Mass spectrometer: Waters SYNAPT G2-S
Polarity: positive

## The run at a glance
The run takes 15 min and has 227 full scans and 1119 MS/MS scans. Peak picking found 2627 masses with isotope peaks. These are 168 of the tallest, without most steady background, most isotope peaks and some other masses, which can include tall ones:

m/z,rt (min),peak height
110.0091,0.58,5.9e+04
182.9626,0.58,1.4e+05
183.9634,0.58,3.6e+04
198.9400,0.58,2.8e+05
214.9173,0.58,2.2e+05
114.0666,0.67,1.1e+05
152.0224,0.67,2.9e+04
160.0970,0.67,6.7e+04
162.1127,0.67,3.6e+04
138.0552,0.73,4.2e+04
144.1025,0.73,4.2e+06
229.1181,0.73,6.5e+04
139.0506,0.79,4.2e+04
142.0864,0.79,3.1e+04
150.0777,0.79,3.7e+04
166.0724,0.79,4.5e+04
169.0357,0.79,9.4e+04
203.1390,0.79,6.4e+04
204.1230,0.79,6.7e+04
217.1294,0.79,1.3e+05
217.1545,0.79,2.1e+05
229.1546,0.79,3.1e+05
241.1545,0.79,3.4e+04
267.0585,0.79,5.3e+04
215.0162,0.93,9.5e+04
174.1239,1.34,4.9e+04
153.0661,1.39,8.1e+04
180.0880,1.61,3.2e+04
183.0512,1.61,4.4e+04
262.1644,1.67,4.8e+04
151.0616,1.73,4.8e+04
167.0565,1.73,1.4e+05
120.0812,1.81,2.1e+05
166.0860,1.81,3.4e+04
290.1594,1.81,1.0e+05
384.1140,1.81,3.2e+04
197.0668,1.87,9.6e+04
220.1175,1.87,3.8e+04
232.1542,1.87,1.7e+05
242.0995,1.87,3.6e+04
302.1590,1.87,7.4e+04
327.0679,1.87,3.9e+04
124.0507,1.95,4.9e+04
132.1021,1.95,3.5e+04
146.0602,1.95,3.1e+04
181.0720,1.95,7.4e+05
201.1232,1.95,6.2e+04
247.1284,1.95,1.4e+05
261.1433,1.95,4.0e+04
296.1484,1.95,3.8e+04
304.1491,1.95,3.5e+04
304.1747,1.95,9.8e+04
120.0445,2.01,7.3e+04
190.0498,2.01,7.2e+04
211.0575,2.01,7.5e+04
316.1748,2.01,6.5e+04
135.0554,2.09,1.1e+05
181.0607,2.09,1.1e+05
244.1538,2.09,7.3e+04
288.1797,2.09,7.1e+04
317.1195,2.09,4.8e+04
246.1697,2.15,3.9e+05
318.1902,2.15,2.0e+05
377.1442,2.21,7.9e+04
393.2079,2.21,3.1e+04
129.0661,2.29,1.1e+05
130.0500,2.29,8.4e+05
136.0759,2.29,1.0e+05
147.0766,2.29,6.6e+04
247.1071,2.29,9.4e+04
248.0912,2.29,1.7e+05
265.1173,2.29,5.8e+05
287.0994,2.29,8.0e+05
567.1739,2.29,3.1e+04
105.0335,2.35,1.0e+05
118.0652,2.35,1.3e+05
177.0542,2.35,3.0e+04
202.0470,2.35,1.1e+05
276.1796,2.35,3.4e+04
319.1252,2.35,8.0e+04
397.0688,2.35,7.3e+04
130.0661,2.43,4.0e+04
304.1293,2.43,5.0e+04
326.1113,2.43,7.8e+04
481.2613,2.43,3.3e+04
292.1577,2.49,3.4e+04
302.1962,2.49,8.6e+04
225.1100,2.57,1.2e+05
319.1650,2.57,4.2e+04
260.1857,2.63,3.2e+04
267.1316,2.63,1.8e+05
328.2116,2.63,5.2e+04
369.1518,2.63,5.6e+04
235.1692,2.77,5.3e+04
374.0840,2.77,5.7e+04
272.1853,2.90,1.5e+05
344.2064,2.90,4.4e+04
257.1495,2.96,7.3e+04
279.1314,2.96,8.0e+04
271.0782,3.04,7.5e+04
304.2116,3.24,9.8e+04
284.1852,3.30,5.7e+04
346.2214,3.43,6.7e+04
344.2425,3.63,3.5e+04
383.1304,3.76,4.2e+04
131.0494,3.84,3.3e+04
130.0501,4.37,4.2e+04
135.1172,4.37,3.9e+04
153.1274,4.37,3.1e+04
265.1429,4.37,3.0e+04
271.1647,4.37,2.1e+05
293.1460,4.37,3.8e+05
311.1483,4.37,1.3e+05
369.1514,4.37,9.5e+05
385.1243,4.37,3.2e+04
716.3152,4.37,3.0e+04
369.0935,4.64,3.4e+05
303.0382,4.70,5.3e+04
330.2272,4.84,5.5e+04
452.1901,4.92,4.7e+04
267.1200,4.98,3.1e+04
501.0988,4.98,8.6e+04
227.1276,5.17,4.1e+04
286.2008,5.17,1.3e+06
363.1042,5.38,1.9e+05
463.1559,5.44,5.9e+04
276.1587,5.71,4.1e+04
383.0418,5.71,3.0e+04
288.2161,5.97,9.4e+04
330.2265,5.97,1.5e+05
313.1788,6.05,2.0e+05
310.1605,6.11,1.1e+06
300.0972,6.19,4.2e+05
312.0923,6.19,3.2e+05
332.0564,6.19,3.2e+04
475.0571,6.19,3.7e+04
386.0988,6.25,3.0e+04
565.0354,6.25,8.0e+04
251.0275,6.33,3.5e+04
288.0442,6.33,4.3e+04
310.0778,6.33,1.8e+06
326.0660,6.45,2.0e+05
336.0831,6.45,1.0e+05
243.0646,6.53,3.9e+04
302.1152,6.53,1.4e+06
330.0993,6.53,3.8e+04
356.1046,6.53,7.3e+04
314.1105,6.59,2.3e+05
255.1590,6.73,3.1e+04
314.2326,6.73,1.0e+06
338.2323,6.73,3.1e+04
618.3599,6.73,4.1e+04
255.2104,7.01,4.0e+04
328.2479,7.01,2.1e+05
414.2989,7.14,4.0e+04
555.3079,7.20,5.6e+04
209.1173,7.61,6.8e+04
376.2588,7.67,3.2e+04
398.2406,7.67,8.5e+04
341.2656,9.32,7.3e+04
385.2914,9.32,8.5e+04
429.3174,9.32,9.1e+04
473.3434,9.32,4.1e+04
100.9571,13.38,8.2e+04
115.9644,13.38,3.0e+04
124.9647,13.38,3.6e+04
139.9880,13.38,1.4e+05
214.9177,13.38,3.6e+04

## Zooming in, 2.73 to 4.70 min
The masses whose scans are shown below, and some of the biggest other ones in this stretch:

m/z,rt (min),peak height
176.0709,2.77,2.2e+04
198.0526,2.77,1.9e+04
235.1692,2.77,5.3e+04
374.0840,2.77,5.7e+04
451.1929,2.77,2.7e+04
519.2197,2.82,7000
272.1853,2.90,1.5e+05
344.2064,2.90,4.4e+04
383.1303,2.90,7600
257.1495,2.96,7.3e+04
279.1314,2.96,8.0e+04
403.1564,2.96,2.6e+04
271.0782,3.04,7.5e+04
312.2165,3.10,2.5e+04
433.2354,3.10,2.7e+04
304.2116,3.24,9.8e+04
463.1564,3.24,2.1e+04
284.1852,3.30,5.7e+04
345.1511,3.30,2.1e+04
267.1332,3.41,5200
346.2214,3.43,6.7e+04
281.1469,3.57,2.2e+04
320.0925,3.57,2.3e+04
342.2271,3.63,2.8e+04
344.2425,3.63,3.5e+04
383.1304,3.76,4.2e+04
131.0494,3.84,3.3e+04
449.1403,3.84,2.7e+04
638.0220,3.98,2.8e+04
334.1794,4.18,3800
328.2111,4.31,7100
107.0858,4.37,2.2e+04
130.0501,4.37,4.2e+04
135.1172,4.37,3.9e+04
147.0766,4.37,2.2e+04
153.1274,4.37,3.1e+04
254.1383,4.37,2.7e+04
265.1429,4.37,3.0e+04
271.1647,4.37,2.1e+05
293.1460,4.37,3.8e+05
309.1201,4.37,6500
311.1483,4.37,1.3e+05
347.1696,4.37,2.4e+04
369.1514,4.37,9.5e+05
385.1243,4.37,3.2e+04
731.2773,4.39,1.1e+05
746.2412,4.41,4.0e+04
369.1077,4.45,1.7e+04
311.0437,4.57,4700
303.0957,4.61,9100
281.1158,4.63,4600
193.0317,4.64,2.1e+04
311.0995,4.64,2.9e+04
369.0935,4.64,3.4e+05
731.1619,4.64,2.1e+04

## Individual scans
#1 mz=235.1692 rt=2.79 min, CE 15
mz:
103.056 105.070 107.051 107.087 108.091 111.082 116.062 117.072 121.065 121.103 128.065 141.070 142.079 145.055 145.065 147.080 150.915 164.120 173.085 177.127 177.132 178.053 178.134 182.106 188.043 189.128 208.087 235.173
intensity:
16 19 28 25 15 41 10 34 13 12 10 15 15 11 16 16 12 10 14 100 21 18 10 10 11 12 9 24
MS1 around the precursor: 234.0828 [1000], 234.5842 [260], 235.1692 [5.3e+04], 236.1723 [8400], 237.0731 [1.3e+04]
Ion formula probably C15H23O2+.

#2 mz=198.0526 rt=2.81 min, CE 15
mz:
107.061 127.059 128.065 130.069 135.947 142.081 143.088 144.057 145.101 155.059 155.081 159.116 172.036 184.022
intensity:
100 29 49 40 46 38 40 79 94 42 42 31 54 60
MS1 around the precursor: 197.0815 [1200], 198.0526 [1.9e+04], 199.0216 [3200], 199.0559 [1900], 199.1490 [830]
Composition C10H9NNaO2+; not identified further. Another ion of the same compound would help confirm this. Much of the strong signal is not assigned to this ion.

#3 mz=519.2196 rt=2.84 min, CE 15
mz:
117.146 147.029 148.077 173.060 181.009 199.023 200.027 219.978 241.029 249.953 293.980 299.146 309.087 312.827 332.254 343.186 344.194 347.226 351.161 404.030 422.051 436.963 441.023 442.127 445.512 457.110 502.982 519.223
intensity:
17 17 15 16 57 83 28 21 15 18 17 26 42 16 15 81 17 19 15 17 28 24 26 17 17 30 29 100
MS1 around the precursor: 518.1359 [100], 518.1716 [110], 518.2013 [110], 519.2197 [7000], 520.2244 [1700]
Ion formula probably C25H36NaO10+.

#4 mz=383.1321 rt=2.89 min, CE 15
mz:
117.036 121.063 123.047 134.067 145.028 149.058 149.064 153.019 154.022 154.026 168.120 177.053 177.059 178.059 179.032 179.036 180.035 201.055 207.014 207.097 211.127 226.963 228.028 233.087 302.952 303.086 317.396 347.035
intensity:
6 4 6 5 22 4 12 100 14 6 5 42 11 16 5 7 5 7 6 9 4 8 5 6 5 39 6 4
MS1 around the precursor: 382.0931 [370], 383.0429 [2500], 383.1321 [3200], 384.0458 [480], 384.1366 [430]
Ion formula probably C18H23O9+. The call may need more than this one scan. Confidence 0.71. The spectrum may be mixed.
Peak assignments: 303.086 = C16H15O6+ | 207.014 = C6H7O8+ | 201.055 = C12H9O3+ | 177.053 = C10H9O3+ | 153.019 = C7H5O4+ | 145.028 = C9H5O2+
Candidates for C18H22O9 [M+H]+, with the chance of each: Ethyl chlorogenate, CCOC(=O)C1(O)CC(O)C(O)C(OC(=O)C=Cc2ccc(O)c(O)c2)C1 (0.28) | Ethyl 4-O-caffeoylquinate, CCOC(=O)C1(O)CC(O)C(OC(=O)C=Cc2ccc(O)c(O)c2)C(O)C1 (0.04) | something else (0.68)

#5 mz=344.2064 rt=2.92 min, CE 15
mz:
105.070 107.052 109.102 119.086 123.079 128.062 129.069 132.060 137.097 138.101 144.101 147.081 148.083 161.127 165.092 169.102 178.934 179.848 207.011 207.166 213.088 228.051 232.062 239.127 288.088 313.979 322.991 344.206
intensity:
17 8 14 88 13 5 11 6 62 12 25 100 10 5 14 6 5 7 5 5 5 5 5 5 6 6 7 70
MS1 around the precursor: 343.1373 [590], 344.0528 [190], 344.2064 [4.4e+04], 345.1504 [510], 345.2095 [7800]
A weak lead: CAR 10:2;O2, C17H29NO6, [M+H]+. A better scan would help confirm this. Confidence 0.57.
Peak assignments: 344.206 = C17H30NO6+ (precursor) | 239.127 = C13H19O4+ | 169.102 = C13H13+ | 165.092 = C10H13O2+ | 147.081 = C10H11O+ | 144.101 = C7H14NO2+ | 137.097 = C9H13O+ | 129.069 = C10H9+ | 119.086 = C9H11+ | 109.102 = C8H13+ | 105.070 = C8H9+

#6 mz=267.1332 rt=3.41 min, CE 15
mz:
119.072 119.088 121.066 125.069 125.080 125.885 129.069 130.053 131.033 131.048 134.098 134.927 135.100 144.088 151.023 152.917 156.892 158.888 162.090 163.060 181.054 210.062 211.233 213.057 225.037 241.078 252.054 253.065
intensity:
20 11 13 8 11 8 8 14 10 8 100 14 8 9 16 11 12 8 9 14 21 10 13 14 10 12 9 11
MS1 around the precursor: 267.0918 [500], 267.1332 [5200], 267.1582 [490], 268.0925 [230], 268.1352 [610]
By mass alone: 134.098 C9H12N+, 121.066 C8H9O+. Candidate ion formulas, none certain: C13H19N2O4+ 0.11. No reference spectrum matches.

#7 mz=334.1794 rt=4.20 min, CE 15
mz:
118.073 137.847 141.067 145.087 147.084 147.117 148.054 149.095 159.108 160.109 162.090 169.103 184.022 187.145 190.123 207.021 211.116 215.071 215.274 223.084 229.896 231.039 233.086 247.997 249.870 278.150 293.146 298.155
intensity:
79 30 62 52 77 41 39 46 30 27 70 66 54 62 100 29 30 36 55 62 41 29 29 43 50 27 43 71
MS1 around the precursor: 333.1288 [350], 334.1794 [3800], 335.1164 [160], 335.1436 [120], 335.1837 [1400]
By mass alone: 147.117 C11H15+. Candidate ion formulas, none certain: C14H28N3O4S+ 0.09. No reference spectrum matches.

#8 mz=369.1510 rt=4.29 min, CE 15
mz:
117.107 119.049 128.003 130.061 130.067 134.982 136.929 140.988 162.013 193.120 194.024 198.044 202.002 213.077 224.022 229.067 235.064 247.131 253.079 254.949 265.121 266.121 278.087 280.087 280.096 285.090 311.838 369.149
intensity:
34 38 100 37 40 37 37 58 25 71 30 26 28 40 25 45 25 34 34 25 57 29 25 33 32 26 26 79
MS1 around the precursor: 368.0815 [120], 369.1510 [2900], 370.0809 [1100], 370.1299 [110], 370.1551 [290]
Ion formula probably C16H26NaO8+. A better scan would help confirm this. Much of the strong signal is not assigned to this ion.

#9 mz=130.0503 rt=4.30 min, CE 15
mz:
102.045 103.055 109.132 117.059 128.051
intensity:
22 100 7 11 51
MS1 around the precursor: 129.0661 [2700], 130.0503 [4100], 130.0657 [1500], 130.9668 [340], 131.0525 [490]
Ion formula probably C5H8NO3+. May be an in-source fragment.

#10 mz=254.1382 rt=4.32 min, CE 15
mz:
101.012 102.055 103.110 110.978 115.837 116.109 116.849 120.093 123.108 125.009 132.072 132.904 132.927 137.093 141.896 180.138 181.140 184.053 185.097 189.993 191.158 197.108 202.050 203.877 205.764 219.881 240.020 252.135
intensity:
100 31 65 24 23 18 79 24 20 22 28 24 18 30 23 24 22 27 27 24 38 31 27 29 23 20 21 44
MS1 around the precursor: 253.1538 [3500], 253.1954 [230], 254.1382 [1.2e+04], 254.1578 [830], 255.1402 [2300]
Ion formula probably C13H20NO4+. A better scan would help confirm this. Much of the strong signal is not assigned to this ion.

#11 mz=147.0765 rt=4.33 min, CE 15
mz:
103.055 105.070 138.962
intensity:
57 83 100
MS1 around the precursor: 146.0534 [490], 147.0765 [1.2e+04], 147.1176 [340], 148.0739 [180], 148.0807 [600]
Ion formula probably C5H11N2O3+. Much of the strong signal is not assigned to this ion.

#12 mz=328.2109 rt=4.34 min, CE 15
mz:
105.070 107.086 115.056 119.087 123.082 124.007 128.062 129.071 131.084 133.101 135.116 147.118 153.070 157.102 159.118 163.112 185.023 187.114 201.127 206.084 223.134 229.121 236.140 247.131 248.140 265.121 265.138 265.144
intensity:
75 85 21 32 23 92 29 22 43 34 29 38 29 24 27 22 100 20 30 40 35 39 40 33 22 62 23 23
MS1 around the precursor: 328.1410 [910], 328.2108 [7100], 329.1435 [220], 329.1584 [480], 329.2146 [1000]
Ion formula probably C17H30NO5+. Confidence 0.59.
Peak assignments: 265.144 = C15H21O4+ | 229.121 = C15H17O2+ | 223.134 = C13H19O3+ | 201.127 = C14H17O+ | 163.112 = C11H15O+ | 159.118 = C12H15+ | 157.102 = C12H13+ | 153.070 = C12H9+ | 147.118 = C11H15+ | 135.116 = C10H15+ | 133.101 = C10H13+ | 131.084 = C10H11+ | 129.071 = C10H9+ | 123.082 = C8H11O+ | 119.087 = C9H11+ | 107.086 = C8H11+ | 105.070 = C8H9+

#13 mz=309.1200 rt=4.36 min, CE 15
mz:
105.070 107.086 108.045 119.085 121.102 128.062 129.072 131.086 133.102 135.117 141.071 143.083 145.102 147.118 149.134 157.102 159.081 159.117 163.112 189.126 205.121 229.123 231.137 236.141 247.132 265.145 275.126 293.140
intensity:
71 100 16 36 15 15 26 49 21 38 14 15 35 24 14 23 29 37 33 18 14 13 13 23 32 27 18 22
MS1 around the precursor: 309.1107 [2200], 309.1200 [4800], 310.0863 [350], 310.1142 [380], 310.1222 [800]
Ion formula probably C13H22KN2O4+. Another ion of the same compound would help confirm this. Confidence 0.71.
Peak assignments: 205.121 = C13H17O2+ | 163.112 = C11H15O+ | 159.117 = C12H15+ | 159.081 = C11H11O+ | 157.102 = C12H13+ | 149.134 = C11H17+ | 147.118 = C11H15+ | 145.102 = C11H13+ | 141.071 = C11H9+ | 135.117 = C10H15+ | 133.102 = C10H13+ | 131.086 = C10H11+ | 121.102 = C9H13+ | 119.085 = C9H11+ | 108.045 = C6H6NO+ | 107.086 = C8H11+ | 105.070 = C8H9+

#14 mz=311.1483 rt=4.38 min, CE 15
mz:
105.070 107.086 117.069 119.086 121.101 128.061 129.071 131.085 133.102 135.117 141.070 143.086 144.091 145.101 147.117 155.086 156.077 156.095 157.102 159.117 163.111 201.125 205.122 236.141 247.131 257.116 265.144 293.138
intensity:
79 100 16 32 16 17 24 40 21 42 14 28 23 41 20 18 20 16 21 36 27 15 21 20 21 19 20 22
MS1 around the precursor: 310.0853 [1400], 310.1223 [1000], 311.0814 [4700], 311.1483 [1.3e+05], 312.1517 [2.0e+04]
C16H23O6+; most likely C16H22O6 as [M+H]+. No structure assigned. Confidence 0.87.
Peak assignments: 293.138 = C16H21O5+ | 265.144 = C15H21O4+ | 257.116 = C16H17O3+ | 247.131 = C15H19O3+ | 205.122 = C13H17O2+ | 163.111 = C11H15O+ | 159.117 = C12H15+ | 157.102 = C12H13+ | 155.086 = C12H11+ | 147.117 = C11H15+ | 145.101 = C11H13+ | 143.086 = C11H11+ | 141.070 = C11H9+ | 135.117 = C10H15+ | 133.102 = C10H13+ | 131.085 = C10H11+ | 129.071 = C10H9+ | 121.101 = C9H13+ | 119.086 = C9H11+ | 117.069 = C9H9+ | 107.086 = C8H11+ | 105.070 = C8H9+

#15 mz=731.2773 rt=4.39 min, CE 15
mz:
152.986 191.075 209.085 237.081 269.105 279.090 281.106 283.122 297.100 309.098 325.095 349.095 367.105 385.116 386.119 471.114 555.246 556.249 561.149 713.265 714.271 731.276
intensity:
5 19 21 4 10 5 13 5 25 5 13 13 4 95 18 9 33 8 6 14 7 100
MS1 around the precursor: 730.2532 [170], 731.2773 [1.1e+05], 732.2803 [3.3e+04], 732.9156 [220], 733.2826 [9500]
Neutral losses: H2O to 713.265, C6H8O6 to 555.246. Candidate ion formulas, none certain: C34H43N4O14+ 0.13. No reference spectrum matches.

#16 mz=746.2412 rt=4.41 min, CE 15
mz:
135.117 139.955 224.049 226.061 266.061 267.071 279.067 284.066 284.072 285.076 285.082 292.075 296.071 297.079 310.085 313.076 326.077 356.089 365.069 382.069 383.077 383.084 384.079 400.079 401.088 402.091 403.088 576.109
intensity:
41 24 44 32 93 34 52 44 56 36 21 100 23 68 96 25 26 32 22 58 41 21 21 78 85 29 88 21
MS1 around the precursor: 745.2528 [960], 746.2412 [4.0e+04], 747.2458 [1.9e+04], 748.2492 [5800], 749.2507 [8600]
By mass alone: 135.117 C10H15+. Candidate ion formulas, none certain: C39H40NO14+ 0.13. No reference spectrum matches.

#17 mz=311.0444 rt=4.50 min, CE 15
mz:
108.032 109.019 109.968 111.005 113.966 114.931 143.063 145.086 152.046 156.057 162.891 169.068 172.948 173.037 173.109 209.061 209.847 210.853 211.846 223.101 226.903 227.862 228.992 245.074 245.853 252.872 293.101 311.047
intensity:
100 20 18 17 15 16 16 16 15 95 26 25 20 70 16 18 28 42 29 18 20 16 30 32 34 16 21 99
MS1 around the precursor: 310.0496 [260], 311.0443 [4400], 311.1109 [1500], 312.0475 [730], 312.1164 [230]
Candidate ion formulas, none certain: C11H11N4O5S+ 0.11. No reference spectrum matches.

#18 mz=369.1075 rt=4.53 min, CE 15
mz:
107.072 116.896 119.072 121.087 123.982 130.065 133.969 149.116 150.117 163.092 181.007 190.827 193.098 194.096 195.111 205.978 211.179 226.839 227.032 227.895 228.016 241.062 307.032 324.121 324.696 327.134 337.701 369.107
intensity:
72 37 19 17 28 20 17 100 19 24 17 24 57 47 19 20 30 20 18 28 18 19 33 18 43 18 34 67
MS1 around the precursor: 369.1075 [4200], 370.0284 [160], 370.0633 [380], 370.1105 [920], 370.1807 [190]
By mass alone: 149.116 C7H17O3+, 130.065 C9H8N+. Possible markers: 130.065 (indole methylene). No confident formula. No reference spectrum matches.

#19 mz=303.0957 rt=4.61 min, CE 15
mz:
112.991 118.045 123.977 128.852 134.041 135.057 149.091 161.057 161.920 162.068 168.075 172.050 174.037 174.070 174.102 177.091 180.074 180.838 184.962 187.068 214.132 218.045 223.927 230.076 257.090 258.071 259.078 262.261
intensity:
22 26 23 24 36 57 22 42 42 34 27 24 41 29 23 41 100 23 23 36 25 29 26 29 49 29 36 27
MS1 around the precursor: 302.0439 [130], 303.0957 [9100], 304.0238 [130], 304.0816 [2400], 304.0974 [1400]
Neutral losses: CH2O2 to 257.090. By mass alone: 149.091 C5H13N2O3+. No confident formula. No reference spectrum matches.

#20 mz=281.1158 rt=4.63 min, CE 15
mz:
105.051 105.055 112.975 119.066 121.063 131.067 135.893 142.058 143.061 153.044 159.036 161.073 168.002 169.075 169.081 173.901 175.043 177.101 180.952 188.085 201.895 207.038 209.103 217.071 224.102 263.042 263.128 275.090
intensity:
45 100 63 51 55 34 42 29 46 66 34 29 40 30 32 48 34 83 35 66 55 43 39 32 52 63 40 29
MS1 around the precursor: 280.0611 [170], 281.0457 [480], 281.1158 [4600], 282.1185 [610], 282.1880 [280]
Ion formula probably C16H18NaO3+. Another ion of the same compound would help confirm this. Much of the strong signal is not assigned to this ion.

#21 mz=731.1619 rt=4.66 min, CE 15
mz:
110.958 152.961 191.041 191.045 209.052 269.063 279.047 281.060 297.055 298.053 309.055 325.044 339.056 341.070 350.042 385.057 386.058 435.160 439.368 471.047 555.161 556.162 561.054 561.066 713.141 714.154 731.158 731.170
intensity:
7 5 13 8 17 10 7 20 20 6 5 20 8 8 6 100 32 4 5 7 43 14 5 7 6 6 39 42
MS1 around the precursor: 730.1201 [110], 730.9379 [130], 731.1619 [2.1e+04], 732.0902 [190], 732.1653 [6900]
Candidate ion formulas, none certain: C25H35N2O23+ 0.10. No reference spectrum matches.

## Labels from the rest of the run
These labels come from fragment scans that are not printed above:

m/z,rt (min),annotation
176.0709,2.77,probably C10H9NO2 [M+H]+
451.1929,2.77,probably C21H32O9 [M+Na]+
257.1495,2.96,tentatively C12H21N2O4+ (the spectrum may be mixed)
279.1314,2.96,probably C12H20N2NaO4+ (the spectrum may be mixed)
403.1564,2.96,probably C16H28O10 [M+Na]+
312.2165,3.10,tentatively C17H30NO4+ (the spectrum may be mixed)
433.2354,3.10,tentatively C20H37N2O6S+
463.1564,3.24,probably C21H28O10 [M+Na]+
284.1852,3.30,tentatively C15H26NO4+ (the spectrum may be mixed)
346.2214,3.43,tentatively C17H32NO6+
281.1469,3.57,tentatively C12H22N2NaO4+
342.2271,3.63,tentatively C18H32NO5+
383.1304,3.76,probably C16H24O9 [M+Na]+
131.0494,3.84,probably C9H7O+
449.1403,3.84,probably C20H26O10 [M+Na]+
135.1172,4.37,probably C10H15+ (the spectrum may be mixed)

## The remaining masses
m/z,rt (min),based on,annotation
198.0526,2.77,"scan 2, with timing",probably [M+Na]+ of the molecule that gives 176.0709 (C10H9NO2)
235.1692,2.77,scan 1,tentatively C15H23O2+
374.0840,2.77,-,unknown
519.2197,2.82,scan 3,tentatively C25H36NaO10+
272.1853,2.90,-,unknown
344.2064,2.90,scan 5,"tentatively CAR 10:2;O2, C17H29NO6 [M+H]+"
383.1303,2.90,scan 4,tentatively C18H23O9+ (the spectrum may be mixed)
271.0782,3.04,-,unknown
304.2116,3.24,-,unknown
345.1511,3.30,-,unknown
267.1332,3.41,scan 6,unknown
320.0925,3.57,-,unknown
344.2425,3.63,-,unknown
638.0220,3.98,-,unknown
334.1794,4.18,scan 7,unknown
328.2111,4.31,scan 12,tentatively C17H30NO5+
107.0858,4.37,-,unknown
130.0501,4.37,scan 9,tentatively C5H8NO3+
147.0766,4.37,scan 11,tentatively C5H11N2O3+ (the spectrum may be mixed)
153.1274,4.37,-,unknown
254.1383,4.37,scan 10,tentatively C13H20NO4+ (the spectrum may be mixed)
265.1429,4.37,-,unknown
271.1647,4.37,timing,probably [M+H]+ of the molecule that gives 309.1201 (tentatively C13H22N2O4)
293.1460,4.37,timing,probably [M+Na]+ of the molecule that gives 309.1201 (tentatively C13H22N2O4)
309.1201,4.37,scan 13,"tentatively C13H22KN2O4+, which with 271.1647 and 293.1460 fits [M+K]+ of C13H22N2O4"
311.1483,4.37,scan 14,probably C16H22O6 [M+H]+
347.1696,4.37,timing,probably [M+H]+ of the molecule that gives 369.1514 (tentatively C16H26O8)
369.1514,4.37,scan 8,"tentatively C16H26NaO8+ (the spectrum may be mixed), which with 347.1696 and 385.1243 fits [M+Na]+ of C16H26O8"
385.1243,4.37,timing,probably [M+K]+ of the molecule that gives 369.1514 (tentatively C16H26O8)
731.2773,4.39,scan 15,unknown
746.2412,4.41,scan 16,unknown
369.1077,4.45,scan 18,unknown
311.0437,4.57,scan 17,unknown
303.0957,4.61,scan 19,unknown
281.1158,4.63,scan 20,tentatively C16H18NaO3+ (the spectrum may be mixed)
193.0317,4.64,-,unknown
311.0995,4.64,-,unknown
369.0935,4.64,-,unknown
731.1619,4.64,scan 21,unknown

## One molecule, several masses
- At 2.77 min, 2 masses probably come from one molecule, C10H9NO2: 176.0709 [M+H]+ and 198.0526 [M+Na]+.
- At 4.37 min, 3 masses probably come from one molecule, C16H26O8: 369.1514 [M+Na]+, 347.1696 [M+H]+ and 385.1243 [M+K]+.
- At 4.37 min, 3 masses probably come from one molecule, C13H22N2O4: 309.1201 [M+K]+, 271.1647 [M+H]+ and 293.1460 [M+Na]+.